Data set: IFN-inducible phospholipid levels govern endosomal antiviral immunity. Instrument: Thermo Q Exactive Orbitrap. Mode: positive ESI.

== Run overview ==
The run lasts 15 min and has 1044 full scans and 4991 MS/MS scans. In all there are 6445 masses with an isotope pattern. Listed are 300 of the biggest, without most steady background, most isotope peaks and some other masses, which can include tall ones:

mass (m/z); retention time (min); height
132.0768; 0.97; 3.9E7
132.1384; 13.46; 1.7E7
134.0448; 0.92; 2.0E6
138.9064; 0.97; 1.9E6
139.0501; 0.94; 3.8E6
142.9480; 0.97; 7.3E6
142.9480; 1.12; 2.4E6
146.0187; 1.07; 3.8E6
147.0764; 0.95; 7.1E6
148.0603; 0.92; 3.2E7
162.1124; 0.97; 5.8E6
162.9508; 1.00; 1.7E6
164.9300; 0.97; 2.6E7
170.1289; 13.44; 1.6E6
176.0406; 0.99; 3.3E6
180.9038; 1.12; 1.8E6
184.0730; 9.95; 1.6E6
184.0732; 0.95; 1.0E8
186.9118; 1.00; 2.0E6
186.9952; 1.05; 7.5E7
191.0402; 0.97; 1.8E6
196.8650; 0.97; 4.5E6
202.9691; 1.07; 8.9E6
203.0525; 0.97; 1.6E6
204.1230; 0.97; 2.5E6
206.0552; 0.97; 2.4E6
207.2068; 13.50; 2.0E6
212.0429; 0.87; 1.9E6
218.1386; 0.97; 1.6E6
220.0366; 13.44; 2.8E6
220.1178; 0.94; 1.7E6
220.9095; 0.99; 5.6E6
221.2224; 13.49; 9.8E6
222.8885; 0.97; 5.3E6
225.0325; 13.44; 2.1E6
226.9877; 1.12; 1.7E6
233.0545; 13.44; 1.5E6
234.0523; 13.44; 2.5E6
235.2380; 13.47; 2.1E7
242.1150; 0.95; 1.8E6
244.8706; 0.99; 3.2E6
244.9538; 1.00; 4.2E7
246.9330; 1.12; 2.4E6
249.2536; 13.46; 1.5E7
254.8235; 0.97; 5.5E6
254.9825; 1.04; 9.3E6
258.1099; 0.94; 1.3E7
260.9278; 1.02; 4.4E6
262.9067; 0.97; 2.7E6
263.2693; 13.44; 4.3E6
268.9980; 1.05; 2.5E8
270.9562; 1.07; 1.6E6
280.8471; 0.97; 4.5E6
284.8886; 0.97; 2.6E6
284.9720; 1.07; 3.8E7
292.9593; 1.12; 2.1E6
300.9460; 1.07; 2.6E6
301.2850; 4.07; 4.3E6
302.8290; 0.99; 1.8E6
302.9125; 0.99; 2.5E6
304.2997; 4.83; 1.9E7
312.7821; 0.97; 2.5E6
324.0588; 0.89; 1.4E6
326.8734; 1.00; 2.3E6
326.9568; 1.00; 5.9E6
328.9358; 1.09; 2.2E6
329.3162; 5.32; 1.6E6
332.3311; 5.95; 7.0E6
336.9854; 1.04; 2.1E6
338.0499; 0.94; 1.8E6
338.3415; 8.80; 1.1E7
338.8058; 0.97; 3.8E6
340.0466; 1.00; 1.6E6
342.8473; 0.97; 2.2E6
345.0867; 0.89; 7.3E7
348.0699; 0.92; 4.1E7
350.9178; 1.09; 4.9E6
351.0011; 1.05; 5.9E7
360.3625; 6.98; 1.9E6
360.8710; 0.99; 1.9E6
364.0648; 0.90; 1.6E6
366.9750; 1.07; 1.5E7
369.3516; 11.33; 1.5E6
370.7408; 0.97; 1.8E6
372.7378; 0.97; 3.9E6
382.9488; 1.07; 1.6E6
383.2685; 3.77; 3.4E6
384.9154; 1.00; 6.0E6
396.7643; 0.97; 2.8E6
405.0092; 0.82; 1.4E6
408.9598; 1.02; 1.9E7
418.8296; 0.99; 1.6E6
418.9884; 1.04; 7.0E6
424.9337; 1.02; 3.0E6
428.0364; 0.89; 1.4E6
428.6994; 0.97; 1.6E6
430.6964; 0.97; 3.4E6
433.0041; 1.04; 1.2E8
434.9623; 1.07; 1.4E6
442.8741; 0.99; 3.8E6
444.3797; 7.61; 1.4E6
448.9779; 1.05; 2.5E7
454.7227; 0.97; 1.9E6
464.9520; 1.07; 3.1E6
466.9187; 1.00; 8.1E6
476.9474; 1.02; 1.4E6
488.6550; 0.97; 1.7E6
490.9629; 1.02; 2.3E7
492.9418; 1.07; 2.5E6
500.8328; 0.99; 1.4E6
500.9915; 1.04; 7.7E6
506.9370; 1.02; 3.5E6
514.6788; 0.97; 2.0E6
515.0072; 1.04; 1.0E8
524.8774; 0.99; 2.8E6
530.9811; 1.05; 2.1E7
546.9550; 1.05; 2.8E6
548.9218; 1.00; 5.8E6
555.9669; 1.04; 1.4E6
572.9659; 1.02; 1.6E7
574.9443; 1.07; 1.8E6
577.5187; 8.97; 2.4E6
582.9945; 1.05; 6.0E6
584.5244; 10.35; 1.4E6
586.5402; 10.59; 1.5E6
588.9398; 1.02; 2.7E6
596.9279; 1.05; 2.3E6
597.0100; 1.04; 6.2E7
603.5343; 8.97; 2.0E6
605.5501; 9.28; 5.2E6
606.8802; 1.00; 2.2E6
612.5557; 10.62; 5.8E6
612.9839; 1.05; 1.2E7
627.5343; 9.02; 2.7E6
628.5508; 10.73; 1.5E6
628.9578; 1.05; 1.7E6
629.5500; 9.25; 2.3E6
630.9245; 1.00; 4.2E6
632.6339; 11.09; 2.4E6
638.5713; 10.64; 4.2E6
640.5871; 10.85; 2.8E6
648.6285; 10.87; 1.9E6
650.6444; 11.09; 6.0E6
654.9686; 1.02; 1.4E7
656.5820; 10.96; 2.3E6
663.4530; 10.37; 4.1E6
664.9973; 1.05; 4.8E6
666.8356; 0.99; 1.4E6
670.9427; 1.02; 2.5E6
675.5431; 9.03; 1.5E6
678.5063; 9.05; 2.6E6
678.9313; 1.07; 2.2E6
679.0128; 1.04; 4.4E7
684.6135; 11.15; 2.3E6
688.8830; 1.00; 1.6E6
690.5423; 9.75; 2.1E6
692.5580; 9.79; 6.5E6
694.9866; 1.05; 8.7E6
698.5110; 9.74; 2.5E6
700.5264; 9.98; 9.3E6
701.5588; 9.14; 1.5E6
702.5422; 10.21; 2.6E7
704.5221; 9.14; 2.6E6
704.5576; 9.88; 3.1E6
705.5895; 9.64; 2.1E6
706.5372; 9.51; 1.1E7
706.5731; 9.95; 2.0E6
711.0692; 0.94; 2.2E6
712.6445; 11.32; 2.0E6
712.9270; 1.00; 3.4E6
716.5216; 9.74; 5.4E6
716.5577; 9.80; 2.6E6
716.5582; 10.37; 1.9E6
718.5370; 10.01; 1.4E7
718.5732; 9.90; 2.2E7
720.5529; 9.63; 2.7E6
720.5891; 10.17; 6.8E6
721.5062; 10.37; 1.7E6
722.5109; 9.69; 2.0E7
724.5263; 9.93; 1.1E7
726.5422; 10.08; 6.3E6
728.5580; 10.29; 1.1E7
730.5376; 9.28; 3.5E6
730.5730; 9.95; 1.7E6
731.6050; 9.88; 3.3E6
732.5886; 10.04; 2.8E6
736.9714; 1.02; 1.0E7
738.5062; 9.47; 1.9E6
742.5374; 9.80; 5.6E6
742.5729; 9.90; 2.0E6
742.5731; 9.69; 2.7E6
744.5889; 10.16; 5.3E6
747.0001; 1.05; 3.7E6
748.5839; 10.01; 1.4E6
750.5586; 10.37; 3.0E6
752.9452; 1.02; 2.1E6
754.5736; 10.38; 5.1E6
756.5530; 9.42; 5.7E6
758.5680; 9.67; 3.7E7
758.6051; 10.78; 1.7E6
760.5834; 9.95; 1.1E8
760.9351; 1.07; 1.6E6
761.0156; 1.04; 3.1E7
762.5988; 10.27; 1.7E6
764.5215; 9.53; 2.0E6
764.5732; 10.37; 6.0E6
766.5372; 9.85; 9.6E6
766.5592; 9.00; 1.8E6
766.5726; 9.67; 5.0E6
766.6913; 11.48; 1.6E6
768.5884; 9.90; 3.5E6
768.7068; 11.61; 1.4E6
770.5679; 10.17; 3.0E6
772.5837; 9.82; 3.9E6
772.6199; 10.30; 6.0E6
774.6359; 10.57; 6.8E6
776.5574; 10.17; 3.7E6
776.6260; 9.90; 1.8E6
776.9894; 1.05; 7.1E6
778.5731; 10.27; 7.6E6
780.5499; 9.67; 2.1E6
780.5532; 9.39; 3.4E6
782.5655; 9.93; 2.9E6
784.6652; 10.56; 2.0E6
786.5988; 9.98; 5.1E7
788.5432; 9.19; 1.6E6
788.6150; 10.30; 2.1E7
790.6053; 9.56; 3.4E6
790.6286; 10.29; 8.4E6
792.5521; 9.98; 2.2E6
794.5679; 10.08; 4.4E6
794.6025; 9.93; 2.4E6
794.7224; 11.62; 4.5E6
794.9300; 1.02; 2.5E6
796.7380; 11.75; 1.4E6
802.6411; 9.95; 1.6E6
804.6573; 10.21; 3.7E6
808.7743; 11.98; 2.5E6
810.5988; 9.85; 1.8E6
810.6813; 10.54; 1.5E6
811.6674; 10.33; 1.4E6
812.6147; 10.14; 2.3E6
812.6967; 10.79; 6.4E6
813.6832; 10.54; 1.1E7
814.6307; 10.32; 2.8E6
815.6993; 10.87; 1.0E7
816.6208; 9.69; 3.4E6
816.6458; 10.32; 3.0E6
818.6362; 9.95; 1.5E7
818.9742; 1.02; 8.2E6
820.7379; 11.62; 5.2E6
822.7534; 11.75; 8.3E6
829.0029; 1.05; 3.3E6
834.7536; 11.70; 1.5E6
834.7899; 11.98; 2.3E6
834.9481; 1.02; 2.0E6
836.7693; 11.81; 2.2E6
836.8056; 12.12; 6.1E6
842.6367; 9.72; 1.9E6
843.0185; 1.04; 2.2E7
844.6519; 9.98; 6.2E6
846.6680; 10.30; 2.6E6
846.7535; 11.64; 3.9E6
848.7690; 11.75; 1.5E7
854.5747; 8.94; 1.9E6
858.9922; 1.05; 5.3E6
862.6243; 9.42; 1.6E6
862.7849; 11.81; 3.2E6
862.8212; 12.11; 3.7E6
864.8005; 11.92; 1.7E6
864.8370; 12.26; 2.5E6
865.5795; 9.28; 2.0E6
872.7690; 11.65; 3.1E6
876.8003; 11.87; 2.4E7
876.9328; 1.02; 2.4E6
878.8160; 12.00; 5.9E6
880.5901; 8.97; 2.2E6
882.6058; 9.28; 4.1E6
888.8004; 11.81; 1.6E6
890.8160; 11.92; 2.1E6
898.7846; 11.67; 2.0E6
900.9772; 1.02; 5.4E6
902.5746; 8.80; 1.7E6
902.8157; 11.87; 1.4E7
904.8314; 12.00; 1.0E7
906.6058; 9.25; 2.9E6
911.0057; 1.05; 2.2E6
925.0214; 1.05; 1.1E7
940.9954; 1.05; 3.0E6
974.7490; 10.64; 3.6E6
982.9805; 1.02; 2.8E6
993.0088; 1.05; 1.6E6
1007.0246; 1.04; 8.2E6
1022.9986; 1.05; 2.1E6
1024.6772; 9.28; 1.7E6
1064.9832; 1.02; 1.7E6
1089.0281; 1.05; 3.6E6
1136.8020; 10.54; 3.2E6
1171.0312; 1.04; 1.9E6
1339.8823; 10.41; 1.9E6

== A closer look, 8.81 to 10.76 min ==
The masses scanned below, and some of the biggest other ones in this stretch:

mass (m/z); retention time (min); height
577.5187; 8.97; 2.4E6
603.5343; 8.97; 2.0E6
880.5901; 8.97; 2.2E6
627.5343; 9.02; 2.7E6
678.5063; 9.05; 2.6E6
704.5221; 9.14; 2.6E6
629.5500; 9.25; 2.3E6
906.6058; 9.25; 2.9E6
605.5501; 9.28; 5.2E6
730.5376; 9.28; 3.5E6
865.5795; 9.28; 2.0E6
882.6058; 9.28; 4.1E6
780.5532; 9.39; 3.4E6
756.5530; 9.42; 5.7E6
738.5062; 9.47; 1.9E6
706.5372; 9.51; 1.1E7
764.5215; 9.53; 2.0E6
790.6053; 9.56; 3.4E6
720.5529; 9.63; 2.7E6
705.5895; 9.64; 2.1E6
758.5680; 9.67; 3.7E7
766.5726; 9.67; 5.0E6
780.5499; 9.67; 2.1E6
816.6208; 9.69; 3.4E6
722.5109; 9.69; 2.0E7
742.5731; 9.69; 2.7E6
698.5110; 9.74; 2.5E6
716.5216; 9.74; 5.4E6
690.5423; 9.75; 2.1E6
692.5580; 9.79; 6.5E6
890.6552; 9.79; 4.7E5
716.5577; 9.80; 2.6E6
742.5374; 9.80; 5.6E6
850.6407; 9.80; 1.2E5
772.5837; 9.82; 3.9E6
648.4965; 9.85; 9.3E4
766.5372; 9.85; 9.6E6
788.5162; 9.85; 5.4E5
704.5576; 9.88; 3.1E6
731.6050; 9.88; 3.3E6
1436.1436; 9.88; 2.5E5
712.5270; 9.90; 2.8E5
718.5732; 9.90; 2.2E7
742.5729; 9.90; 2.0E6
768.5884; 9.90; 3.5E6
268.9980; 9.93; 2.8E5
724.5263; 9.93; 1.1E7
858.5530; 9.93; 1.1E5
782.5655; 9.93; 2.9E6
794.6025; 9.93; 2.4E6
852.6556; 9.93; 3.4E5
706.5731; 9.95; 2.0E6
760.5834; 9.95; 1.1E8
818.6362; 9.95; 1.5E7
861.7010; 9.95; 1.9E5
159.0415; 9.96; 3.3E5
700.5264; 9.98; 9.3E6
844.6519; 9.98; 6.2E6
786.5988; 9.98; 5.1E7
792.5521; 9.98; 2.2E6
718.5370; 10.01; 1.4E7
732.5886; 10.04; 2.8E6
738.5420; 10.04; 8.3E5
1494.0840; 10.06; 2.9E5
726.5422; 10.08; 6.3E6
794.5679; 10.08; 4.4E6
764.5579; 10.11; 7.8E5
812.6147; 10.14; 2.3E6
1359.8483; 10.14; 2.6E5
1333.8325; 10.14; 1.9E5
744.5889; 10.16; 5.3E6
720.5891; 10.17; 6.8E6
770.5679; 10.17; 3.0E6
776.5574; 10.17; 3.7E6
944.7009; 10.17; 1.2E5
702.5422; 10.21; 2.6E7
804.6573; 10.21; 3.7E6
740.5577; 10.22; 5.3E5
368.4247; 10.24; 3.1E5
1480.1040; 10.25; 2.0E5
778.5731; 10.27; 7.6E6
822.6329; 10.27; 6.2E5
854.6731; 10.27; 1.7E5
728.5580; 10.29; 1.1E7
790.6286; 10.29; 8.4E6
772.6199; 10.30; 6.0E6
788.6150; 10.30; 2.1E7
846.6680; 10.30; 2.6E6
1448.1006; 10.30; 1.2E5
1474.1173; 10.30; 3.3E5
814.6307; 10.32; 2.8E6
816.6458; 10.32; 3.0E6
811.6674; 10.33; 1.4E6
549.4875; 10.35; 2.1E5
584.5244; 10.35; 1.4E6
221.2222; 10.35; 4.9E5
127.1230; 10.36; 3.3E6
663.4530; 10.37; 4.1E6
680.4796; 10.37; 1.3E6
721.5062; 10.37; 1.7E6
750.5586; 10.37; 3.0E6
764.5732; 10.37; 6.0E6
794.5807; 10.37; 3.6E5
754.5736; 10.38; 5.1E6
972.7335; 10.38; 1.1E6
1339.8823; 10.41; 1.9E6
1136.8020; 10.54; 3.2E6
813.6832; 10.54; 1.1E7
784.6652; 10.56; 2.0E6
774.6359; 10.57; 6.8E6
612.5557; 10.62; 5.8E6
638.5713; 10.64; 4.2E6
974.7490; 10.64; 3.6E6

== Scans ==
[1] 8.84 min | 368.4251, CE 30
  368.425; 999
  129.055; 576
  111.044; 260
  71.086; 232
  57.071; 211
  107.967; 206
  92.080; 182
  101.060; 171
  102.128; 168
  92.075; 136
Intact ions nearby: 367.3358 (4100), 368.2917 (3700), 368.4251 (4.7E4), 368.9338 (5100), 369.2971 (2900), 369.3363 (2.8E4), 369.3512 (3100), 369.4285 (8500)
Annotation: Low-mass fragments fit 111.044 C6H7O2+, 102.128 C6H16N+, 101.060 C5H9O2+, 71.086 C5H11+.

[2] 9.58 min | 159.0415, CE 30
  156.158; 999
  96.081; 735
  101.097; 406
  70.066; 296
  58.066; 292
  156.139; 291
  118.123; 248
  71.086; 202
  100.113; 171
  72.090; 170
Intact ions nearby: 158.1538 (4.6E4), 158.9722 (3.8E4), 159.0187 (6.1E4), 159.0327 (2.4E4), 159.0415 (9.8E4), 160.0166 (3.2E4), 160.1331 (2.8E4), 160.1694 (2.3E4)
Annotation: Unknown. The spectrum may be mixed.

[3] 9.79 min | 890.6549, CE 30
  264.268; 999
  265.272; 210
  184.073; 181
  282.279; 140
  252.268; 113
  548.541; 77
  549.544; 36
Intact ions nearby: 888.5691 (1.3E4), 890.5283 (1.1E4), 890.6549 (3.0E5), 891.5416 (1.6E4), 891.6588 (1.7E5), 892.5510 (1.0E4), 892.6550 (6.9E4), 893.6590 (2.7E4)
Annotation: Ion formula C48H92NO13+; adduct and structure open.

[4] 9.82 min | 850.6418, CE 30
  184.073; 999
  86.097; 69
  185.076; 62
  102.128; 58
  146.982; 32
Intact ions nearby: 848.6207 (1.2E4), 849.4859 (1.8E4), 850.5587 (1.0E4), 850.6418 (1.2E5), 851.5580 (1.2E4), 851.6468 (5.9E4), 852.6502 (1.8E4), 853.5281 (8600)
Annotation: Low-mass fragments fit 102.128 C6H16N+, 86.097 C5H12N+.

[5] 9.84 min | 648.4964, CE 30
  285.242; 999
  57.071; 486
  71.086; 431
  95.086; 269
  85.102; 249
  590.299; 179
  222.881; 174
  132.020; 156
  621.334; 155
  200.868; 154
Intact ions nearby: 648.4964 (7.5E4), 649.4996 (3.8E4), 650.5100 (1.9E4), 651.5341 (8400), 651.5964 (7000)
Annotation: Ion formula C35H71NO7P+; adduct and structure open.

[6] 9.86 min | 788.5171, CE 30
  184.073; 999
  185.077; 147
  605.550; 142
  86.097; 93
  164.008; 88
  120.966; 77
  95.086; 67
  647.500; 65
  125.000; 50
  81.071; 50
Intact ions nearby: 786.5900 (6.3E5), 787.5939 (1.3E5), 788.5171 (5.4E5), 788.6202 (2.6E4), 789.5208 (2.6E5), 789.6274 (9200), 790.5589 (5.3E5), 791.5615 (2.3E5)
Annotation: Tentative composition C43H76NNaO8P+. Likely class: Glycerophospholipids. Another ion of the same compound would help confirm this.
Peak assignments: 81.071 C6H9+; 86.097 C5H12N+; 95.086 C7H11+; 164.008 C2H8NNaO4P+

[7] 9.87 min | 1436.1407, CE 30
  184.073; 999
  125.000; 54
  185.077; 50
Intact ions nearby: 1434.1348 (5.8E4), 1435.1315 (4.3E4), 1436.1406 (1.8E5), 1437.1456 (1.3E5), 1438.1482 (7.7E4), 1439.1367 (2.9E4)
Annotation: Likely the lipid PC O-32:1 (C40H80NO7P, [2M+H]+). Another ion of the same compound would help confirm this.
Peak assignments: 125.000 C2H6O4P+; 184.073 C5H15NO4P+

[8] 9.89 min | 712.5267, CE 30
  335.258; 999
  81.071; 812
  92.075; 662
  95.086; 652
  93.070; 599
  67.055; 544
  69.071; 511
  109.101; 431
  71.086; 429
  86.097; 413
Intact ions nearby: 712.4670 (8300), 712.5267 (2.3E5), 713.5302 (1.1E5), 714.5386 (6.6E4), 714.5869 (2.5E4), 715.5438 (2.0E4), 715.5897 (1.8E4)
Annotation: Ion formula C40H75NO7P+; adduct and structure open. Likely class: Glycerophospholipids. A better scan would help confirm this.
Peak assignments: 67.055 C5H7+; 69.071 C5H9+; 71.086 C5H11+; 81.071 C6H9+; 86.097 C5H12N+; 93.070 C7H9+; 95.086 C7H11+; 109.101 C8H13+

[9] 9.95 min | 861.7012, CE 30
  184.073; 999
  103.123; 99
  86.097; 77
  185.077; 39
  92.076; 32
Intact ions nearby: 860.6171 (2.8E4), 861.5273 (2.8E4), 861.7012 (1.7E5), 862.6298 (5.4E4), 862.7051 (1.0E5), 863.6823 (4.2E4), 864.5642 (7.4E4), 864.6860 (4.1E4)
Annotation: Ion C48H98N2O8P+, likely [M+NH4]+ of C48H94NO8P; structure open.
Peak assignments: 86.097 C5H12N+; 103.123 C5H15N2+; 184.073 C5H15NO4P+

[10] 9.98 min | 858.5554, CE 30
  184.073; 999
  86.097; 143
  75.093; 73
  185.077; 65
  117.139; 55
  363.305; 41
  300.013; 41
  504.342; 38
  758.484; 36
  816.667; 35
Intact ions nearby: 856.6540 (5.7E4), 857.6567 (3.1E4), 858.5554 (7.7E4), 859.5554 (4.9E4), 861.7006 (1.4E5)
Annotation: Low-mass fragments fit 117.139 C6H17N2+, 86.097 C5H12N+.

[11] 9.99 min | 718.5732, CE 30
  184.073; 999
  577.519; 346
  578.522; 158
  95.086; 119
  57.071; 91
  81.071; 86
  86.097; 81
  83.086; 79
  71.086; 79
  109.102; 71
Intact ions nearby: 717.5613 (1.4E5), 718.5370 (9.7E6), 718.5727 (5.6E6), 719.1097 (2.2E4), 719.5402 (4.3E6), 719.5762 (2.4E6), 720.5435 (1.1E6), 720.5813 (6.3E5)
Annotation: Elutes with scan 7, and together they fit one molecule, C40H80NO7P, as [2M+H]+ there and [M+H]+ here. The ion is then C40H81NO7P+.
Peak assignments: 57.071 C4H9+; 71.086 C5H11+; 81.071 C6H9+; 83.086 C6H11+; 86.097 C5H12N+; 95.086 C7H11+; 109.102 C8H13+; 184.073 C5H15NO4P+

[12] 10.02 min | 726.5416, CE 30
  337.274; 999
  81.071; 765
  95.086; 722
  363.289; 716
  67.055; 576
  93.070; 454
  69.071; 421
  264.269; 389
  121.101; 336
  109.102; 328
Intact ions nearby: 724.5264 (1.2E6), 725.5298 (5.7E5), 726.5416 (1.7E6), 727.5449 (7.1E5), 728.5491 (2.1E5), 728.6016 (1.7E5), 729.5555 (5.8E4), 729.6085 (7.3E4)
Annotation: Ion formula C41H77NO7P+; adduct and structure open. Likely class: Glycerophospholipids.
Peak assignments: 67.055 C5H7+; 69.071 C5H9+; 81.071 C6H9+; 93.070 C7H9+; 95.086 C7H11+; 109.102 C8H13+; 121.101 C9H13+

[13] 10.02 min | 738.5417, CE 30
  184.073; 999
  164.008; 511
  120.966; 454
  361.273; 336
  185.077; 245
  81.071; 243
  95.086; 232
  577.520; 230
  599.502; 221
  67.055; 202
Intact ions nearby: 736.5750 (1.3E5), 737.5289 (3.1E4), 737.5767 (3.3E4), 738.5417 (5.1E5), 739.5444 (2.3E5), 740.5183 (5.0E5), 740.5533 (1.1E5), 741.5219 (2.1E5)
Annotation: Ion C42H77NO7P+, likely [M+H]+ of C42H76NO7P; structure open. A better scan would help confirm this.
Peak assignments: 67.055 C5H7+; 81.071 C6H9+; 95.086 C7H11+; 184.073 C5H15NO4P+; 577.520 C37H69O4+

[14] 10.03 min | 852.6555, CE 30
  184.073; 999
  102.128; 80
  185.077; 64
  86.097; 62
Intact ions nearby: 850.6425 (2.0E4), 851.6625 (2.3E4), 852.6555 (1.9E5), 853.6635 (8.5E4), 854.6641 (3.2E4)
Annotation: Low-mass fragments fit 102.128 C6H16N+, 86.097 C5H12N+.

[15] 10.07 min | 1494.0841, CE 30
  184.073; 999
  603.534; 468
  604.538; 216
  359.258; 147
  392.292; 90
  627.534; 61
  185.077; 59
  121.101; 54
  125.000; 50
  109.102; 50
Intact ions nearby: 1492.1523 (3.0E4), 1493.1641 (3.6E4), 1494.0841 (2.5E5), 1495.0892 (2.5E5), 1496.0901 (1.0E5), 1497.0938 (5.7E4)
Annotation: Low-mass fragments fit 121.101 C9H13+, 109.102 C8H13+.

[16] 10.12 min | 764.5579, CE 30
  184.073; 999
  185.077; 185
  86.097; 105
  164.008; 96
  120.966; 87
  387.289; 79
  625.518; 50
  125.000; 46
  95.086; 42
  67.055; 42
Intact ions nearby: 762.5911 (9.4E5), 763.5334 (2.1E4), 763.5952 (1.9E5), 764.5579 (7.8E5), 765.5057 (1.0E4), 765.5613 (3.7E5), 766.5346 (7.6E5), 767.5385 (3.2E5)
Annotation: Ion C44H79NO7P+, likely [M+H]+ of C44H78NO7P; structure open. Likely class: Glycerophospholipids.
Peak assignments: 67.055 C5H7+; 86.097 C5H12N+; 95.086 C7H11+; 125.000 C2H6O4P+; 184.073 C5H15NO4P+; 625.518 C34H74O7P+

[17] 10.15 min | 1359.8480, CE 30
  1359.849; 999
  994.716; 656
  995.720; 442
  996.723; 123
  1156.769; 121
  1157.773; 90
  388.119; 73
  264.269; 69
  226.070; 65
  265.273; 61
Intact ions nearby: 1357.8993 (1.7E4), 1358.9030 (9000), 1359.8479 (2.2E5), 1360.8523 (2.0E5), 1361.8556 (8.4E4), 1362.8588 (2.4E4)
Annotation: Tentatively GA1 d18:1/24:1, CCCCCCCCC=CCCCCCCCCCCCCCC(=O)NC(COC1OC(CO)C(OC2OC(CO)C(OC3OC(CO)C(O)C(OC4OC(CO)C(O)C(O)C4O)C3NC(C)=O)C(O)C2O)C(O)C1O)C(O)C=CCCCCCCCCCCCCC or a related isomer (C68H124N2O23, [M+Na]+). Likely class: Sphingolipids. Another ion of the same compound would help confirm this.
Peak assignments: 226.070 C8H13NNaO5+; 264.269 C18H34N+; 388.119 C23H18NO5+; 1359.849 precursor

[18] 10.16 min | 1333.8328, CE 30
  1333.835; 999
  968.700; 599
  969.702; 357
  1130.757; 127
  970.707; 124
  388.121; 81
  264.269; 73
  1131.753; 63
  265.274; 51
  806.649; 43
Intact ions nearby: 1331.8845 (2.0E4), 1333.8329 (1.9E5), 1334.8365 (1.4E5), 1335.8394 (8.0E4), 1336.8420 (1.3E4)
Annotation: Tentatively GA1 d18:1/22:0, CCCCCCCCCCCCCC=CC(O)C(COC1OC(CO)C(OC2OC(CO)C(OC3OC(CO)C(O)C(OC4OC(CO)C(O)C(O)C4O)C3NC(C)=O)C(O)C2O)C(O)C1O)NC(=O)CCCCCCCCCCCCCCCCCCCCC or a related isomer (C66H122N2O23, [M+Na]+). Likely class: Sphingolipids. Another ion of the same compound would help confirm this.
Peak assignments: 264.269 C18H34N+; 388.121 C23H18NO5+; 1130.757 C58H109NNaO18+; 1333.835 precursor

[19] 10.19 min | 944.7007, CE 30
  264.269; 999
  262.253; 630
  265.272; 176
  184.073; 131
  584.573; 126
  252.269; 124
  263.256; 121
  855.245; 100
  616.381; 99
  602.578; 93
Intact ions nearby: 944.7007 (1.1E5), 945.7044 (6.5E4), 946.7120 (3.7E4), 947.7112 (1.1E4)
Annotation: Tentative composition C52H98NO13+.

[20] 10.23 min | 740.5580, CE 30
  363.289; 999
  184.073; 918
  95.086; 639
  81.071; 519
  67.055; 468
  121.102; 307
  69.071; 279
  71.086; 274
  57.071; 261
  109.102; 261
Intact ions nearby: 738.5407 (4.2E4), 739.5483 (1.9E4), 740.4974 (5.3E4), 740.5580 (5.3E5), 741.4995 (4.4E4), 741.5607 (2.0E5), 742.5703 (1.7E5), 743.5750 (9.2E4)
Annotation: Ion formula C42H79NO7P+; adduct and structure open. Likely class: Glycerophospholipids.
Peak assignments: 57.071 C4H9+; 67.055 C5H7+; 69.071 C5H9+; 71.086 C5H11+; 81.071 C6H9+; 95.086 C7H11+; 109.102 C8H13+; 121.102 C9H13+; 184.073 C5H15NO4P+

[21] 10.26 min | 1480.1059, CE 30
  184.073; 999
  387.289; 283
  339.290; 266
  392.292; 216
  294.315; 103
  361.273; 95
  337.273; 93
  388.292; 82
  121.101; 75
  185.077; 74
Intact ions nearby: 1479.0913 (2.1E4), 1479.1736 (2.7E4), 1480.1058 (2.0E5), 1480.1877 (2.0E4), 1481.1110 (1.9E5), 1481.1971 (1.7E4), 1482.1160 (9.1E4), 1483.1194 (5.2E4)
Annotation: Low-mass fragments fit 121.101 C9H13+.

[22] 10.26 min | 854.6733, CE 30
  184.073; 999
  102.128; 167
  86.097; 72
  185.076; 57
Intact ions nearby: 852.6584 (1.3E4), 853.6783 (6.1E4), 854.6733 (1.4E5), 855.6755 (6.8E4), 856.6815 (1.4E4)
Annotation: Low-mass fragments fit 102.128 C6H16N+, 86.097 C5H12N+.

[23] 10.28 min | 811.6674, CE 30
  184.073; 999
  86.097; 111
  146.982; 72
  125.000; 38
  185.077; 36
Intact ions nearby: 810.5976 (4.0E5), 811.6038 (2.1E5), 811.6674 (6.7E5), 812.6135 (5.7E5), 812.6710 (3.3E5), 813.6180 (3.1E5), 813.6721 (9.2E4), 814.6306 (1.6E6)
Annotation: Likely the lipid SM 42:3;O2 (C47H91N2O6P, [M+H]+).
Peak assignments: 86.097 C5H12N+; 184.073 C5H15NO4P+

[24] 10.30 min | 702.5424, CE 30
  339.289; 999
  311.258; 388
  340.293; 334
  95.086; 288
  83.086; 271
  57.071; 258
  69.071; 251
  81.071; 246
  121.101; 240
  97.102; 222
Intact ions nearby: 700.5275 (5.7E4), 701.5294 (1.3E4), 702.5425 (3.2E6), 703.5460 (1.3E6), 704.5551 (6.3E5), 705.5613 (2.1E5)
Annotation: Ion formula C39H77NO7P+; adduct and structure open. Likely class: Glycerophospholipids.
Peak assignments: 57.071 C4H9+; 69.071 C5H9+; 81.071 C6H9+; 83.086 C6H11+; 95.086 C7H11+; 97.102 C7H13+; 121.101 C9H13+

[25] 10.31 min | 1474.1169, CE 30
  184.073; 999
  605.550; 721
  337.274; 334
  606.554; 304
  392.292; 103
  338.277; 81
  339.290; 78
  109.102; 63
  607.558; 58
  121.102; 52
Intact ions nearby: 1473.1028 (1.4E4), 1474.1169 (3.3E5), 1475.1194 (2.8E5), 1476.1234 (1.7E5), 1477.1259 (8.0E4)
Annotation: Low-mass fragments fit 121.102 C9H13+, 109.102 C8H13+.

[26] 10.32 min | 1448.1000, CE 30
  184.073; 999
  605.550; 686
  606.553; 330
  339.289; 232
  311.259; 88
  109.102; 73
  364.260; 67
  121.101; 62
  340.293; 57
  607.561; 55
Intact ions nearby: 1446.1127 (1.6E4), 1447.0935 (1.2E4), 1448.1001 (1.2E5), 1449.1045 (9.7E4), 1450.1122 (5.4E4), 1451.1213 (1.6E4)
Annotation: Low-mass fragments fit 121.101 C9H13+, 109.102 C8H13+.

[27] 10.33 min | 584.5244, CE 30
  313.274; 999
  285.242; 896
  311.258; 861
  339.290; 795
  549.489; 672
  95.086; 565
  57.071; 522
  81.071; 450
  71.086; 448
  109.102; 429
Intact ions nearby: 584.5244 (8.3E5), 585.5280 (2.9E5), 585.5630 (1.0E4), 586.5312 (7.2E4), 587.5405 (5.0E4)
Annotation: [M+NH4]+ of DG 32:1, C35H66O5 (rule-based lipid annotation).
Peak assignments: 57.071 C4H9+; 71.086 C5H11+; 81.071 C6H9+; 95.086 C7H11+; 109.102 C8H13+; 549.489 C35H65O4+ (loss of H2O + NH3)

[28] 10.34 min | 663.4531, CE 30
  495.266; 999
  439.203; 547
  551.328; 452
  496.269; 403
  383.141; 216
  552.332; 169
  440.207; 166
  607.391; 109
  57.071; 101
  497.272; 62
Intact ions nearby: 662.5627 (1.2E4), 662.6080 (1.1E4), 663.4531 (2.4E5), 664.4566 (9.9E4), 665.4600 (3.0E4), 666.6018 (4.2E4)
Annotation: [M+H]+ of C42H63O4P, probably Tris(2,4-di-tert-butylphenyl)phosphate, CC(C)(C)c1ccc(OP(=O)(Oc2ccc(C(C)(C)C)cc2C(C)(C)C)Oc2ccc(C(C)(C)C)cc2C(C)(C)C)c(C(C)(C)C)c1.

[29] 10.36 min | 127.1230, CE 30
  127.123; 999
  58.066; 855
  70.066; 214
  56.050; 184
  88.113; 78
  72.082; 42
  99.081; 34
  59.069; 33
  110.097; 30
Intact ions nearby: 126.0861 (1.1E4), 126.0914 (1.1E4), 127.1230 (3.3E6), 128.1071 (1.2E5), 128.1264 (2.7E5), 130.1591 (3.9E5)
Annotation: Ion C7H15N2+, likely [M+H]+ of C7H14N2; structure open.
Peak assignments: 56.050 C3H6N+ (loss of C4H9N); 58.066 C3H8N+ (loss of C4H7N); 70.066 C4H8N+ (loss of C3H7N); 72.082 C4H10N+ (loss of C3H5N); 88.113 C5H14N+ (loss of C2HN); 127.123 precursor

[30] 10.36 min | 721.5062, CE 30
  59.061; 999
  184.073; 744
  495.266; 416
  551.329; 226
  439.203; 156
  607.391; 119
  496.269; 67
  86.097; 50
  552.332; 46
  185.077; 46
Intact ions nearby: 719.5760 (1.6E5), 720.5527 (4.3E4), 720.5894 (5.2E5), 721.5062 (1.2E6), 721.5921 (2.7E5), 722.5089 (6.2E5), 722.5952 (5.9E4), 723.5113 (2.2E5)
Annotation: Tentative composition C44H70N2O4P+. Another ion of the same compound would help confirm this.
Peak assignments: 59.061 C2H7N2+; 86.097 C5H12N+; 184.073 C5H15NO4P+

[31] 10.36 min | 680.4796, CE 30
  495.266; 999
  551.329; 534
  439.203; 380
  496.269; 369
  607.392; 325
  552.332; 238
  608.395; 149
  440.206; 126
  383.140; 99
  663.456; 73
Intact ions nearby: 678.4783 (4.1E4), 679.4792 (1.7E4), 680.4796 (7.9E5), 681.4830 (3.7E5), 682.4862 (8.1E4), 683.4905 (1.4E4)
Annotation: Comes out with scan 28, and the two masses fit one molecule, C42H63O4P, as [M+H]+ there and [M+NH4]+ here. That would make the ion C42H67NO4P+.

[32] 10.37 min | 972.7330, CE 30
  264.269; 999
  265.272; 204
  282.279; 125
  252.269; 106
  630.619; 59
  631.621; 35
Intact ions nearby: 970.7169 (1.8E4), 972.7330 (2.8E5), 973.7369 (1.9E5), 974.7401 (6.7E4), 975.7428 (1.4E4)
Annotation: Ion formula C54H102NO13+; adduct and structure open.

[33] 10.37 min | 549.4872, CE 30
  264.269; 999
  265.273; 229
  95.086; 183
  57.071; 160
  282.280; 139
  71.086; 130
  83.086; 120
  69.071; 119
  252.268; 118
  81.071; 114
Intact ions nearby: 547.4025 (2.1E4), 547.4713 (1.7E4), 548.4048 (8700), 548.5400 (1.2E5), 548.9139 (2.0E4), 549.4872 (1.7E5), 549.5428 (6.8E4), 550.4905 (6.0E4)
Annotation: Appears at about the same time as scan 27, and together they fit one molecule, C35H66O5, as [M+NH4]+ there and [M+H-H2O]+ here. So this ion is probably C35H65O4+.

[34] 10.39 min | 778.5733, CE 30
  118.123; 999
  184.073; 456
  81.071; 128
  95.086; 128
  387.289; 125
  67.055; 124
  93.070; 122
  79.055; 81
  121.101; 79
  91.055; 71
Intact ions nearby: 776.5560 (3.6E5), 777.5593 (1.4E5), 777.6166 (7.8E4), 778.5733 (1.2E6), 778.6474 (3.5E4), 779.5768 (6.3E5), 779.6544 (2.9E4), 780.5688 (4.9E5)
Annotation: Likely the lipid PE O-40:6 (C45H80NO7P, [M+H]+).
Peak assignments: 67.055 C5H7+; 79.055 C6H7+; 81.071 C6H9+; 91.055 C7H7+; 93.070 C7H9+; 95.086 C7H11+; 118.123 C6H16NO+; 121.101 C9H13+; 184.073 C5H15NO4P+

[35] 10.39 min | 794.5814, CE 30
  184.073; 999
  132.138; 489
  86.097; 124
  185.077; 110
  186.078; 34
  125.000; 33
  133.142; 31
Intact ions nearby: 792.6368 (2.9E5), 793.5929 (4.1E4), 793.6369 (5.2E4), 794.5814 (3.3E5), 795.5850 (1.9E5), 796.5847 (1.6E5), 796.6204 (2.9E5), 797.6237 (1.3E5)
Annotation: Low-mass fragments fit 132.138 C7H18NO+, 86.097 C5H12N+.

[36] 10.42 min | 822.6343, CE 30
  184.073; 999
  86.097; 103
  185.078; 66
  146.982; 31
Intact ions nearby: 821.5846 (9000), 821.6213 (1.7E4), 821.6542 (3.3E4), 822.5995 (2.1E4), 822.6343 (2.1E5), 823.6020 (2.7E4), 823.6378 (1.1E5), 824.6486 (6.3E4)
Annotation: Likely the lipid PC O-40:5 (C48H88NO7P, [M+H]+).
Peak assignments: 86.097 C5H12N+; 184.073 C5H15NO4P+

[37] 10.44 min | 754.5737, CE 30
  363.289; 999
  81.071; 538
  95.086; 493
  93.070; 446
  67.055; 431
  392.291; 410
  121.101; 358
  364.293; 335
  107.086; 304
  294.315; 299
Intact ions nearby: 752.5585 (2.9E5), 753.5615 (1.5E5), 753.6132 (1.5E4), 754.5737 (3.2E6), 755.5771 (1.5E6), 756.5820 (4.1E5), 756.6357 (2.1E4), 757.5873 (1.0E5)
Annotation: Ion formula C43H81NO7P+; adduct and structure open. Likely class: Glycerophospholipids.
Peak assignments: 67.055 C5H7+; 81.071 C6H9+; 93.070 C7H9+; 95.086 C7H11+; 107.086 C8H11+; 121.101 C9H13+

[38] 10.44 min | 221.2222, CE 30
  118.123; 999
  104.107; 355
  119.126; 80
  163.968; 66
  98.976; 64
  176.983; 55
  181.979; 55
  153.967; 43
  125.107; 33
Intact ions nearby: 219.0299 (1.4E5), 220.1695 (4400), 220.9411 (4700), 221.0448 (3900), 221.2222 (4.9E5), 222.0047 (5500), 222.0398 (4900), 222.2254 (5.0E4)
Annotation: Low-mass fragments fit 118.123 C6H16NO+, 104.107 C5H14NO+.

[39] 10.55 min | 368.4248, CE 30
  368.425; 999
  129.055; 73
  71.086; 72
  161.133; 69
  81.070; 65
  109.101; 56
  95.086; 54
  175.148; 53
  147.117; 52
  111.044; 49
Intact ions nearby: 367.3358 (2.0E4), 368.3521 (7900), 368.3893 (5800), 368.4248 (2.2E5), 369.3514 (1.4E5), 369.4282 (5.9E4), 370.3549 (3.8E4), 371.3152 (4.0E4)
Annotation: Tentative composition C25H54N+.

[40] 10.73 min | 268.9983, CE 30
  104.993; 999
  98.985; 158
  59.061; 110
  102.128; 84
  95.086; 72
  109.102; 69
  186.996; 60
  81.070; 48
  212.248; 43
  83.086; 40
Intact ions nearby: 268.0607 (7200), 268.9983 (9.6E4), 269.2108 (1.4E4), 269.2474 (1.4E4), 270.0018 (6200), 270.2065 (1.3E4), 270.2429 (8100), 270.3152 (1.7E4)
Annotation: Likely salt cluster ion: C6H9O6Na4+.

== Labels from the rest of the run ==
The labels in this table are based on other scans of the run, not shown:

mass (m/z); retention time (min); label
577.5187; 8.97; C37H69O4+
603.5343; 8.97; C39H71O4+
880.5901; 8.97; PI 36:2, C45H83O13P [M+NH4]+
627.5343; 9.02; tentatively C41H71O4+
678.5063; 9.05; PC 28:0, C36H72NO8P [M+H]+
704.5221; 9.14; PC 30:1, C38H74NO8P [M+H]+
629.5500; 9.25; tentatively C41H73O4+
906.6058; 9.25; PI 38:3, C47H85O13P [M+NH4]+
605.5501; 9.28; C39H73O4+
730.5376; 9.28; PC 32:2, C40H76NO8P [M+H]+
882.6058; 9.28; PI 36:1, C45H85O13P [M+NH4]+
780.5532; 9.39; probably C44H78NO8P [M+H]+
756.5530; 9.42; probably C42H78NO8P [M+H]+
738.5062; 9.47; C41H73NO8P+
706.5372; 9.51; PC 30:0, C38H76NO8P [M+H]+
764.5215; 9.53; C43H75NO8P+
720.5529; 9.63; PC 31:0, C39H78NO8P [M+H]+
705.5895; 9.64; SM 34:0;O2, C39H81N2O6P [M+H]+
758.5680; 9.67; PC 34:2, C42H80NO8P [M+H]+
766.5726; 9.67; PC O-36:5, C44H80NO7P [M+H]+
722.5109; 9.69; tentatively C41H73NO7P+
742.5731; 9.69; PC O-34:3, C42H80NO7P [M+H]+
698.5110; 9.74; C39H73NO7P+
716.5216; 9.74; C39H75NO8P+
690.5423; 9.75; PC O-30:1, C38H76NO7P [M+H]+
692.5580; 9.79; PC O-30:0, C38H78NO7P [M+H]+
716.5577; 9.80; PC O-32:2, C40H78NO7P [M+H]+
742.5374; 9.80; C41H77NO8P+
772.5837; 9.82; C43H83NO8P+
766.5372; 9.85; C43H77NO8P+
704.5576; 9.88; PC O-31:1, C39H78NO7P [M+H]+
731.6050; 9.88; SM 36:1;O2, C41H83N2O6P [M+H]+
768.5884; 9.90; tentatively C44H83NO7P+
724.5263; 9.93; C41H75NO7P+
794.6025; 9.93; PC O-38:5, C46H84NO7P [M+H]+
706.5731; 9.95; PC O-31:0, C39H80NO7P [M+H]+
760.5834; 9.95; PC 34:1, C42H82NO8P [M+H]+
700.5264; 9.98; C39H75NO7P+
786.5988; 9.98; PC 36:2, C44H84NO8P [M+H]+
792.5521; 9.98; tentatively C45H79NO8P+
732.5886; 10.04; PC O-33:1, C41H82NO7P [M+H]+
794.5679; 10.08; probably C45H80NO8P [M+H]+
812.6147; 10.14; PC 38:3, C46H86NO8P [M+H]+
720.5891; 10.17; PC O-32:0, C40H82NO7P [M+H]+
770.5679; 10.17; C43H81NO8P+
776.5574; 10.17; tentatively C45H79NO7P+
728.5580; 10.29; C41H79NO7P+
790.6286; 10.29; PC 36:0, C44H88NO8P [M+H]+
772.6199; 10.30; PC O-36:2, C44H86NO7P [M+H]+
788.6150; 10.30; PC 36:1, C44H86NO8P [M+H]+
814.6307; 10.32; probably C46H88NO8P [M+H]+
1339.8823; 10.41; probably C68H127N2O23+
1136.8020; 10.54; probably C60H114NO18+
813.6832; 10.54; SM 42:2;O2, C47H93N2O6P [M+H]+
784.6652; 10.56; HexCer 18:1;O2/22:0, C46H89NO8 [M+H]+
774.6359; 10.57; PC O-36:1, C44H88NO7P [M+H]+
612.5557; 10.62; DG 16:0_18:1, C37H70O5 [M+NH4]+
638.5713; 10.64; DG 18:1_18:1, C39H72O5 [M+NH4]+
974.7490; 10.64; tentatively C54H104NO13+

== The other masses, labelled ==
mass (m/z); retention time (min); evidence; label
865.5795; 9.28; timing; probably [M+H]+ of the molecule that gives 882.6058 (PI 36:1)
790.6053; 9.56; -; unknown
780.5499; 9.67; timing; probably [M+Na]+ of the molecule that gives 758.5680 (PC 34:2)
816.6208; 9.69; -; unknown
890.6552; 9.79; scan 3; probably C48H92NO13+
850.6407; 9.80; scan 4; unknown
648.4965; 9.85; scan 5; probably C35H71NO7P+
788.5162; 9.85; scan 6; tentatively C43H76NNaO8P+
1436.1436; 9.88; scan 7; likely PC O-32:1, C40H80NO7P [2M+H]+
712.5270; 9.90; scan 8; probably C40H75NO7P+
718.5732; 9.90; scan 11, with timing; probably [M+H]+ of the molecule that gives 1436.1436 (likely PC O-32:1)
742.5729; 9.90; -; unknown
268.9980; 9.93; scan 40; probably a salt cluster ion
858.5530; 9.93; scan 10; unknown
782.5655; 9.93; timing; probably [M+Na]+ of the molecule that gives 760.5834 (PC 34:1)
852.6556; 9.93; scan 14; unknown
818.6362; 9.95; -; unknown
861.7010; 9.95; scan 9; probably C48H94NO8P [M+NH4]+
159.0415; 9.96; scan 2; unknown
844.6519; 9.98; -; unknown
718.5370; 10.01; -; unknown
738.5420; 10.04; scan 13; probably C42H76NO7P [M+H]+
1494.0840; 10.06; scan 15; unknown
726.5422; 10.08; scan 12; C41H77NO7P+
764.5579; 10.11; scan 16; probably C44H78NO7P [M+H]+
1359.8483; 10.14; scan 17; tentatively GA1 d18:1/24:1 or an isomer, C68H124N2O23 [M+Na]+
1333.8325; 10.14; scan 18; tentatively GA1 d18:1/22:0 or an isomer, C66H122N2O23 [M+Na]+
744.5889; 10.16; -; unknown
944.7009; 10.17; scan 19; tentatively C52H98NO13+
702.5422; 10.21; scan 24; C39H77NO7P+
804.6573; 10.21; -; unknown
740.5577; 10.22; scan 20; C42H79NO7P+
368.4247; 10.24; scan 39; tentatively C25H54N+
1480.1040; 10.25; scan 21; unknown
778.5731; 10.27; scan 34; likely PE O-40:6, C45H80NO7P [M+H]+
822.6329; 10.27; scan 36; likely PC O-40:5, C48H88NO7P [M+H]+
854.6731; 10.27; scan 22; unknown
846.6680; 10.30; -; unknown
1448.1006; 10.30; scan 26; unknown
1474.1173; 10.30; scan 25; unknown
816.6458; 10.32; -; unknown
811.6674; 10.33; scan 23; likely SM 42:3;O2, C47H91N2O6P [M+H]+
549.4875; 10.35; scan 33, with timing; probably [M+H-H2O]+ of the molecule that gives 584.5244 (DG 32:1)
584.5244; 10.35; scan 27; DG 32:1, C35H66O5 [M+NH4]+
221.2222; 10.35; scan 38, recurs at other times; unknown (perhaps background, or a peak's tail)
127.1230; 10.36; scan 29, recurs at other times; probably C7H14N2 [M+H]+ (perhaps background, or a peak's tail)
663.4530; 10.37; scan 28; likely Tris(2,4-di-tert-butylphenyl)phosphate, C42H63O4P [M+H]+, usually a lab contaminant
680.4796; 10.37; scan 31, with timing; probably [M+NH4]+ of the molecule that gives 663.4530 (likely Tris(2,4-di-tert-butylphenyl)phosphate), usually a lab contaminant
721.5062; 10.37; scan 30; tentatively C44H70N2O4P+
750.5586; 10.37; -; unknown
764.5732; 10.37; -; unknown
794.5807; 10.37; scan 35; unknown
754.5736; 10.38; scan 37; C43H81NO7P+
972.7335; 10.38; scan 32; probably C54H102NO13+

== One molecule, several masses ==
- At 9.28 min, 2 masses probably come from one molecule, PI 36:1 (C45H85O13P): 882.6058 [M+NH4]+ and 865.5795 [M+H]+.
- At 9.67 min, 2 masses probably come from one molecule, PC 34:2 (C42H80NO8P): 758.5680 [M+H]+ and 780.5499 [M+Na]+.
- At 9.88 min, 2 masses probably come from one molecule, likely PC O-32:1 (C40H80NO7P): 1436.1436 [2M+H]+ and 718.5732 [M+H]+.
- At 9.95 min, 2 masses probably come from one molecule, PC 34:1 (C42H82NO8P): 760.5834 [M+H]+ and 782.5655 [M+Na]+.
- At 10.35 min, 2 masses probably come from one molecule, DG 32:1 (C35H66O5): 584.5244 [M+NH4]+ and 549.4875 [M+H-H2O]+.
- At 10.37 min, 2 masses probably come from one molecule, likely Tris(2,4-di-tert-butylphenyl)phosphate (C42H63O4P), usually a lab contaminant: 663.4530 [M+H]+ and 680.4796 [M+NH4]+.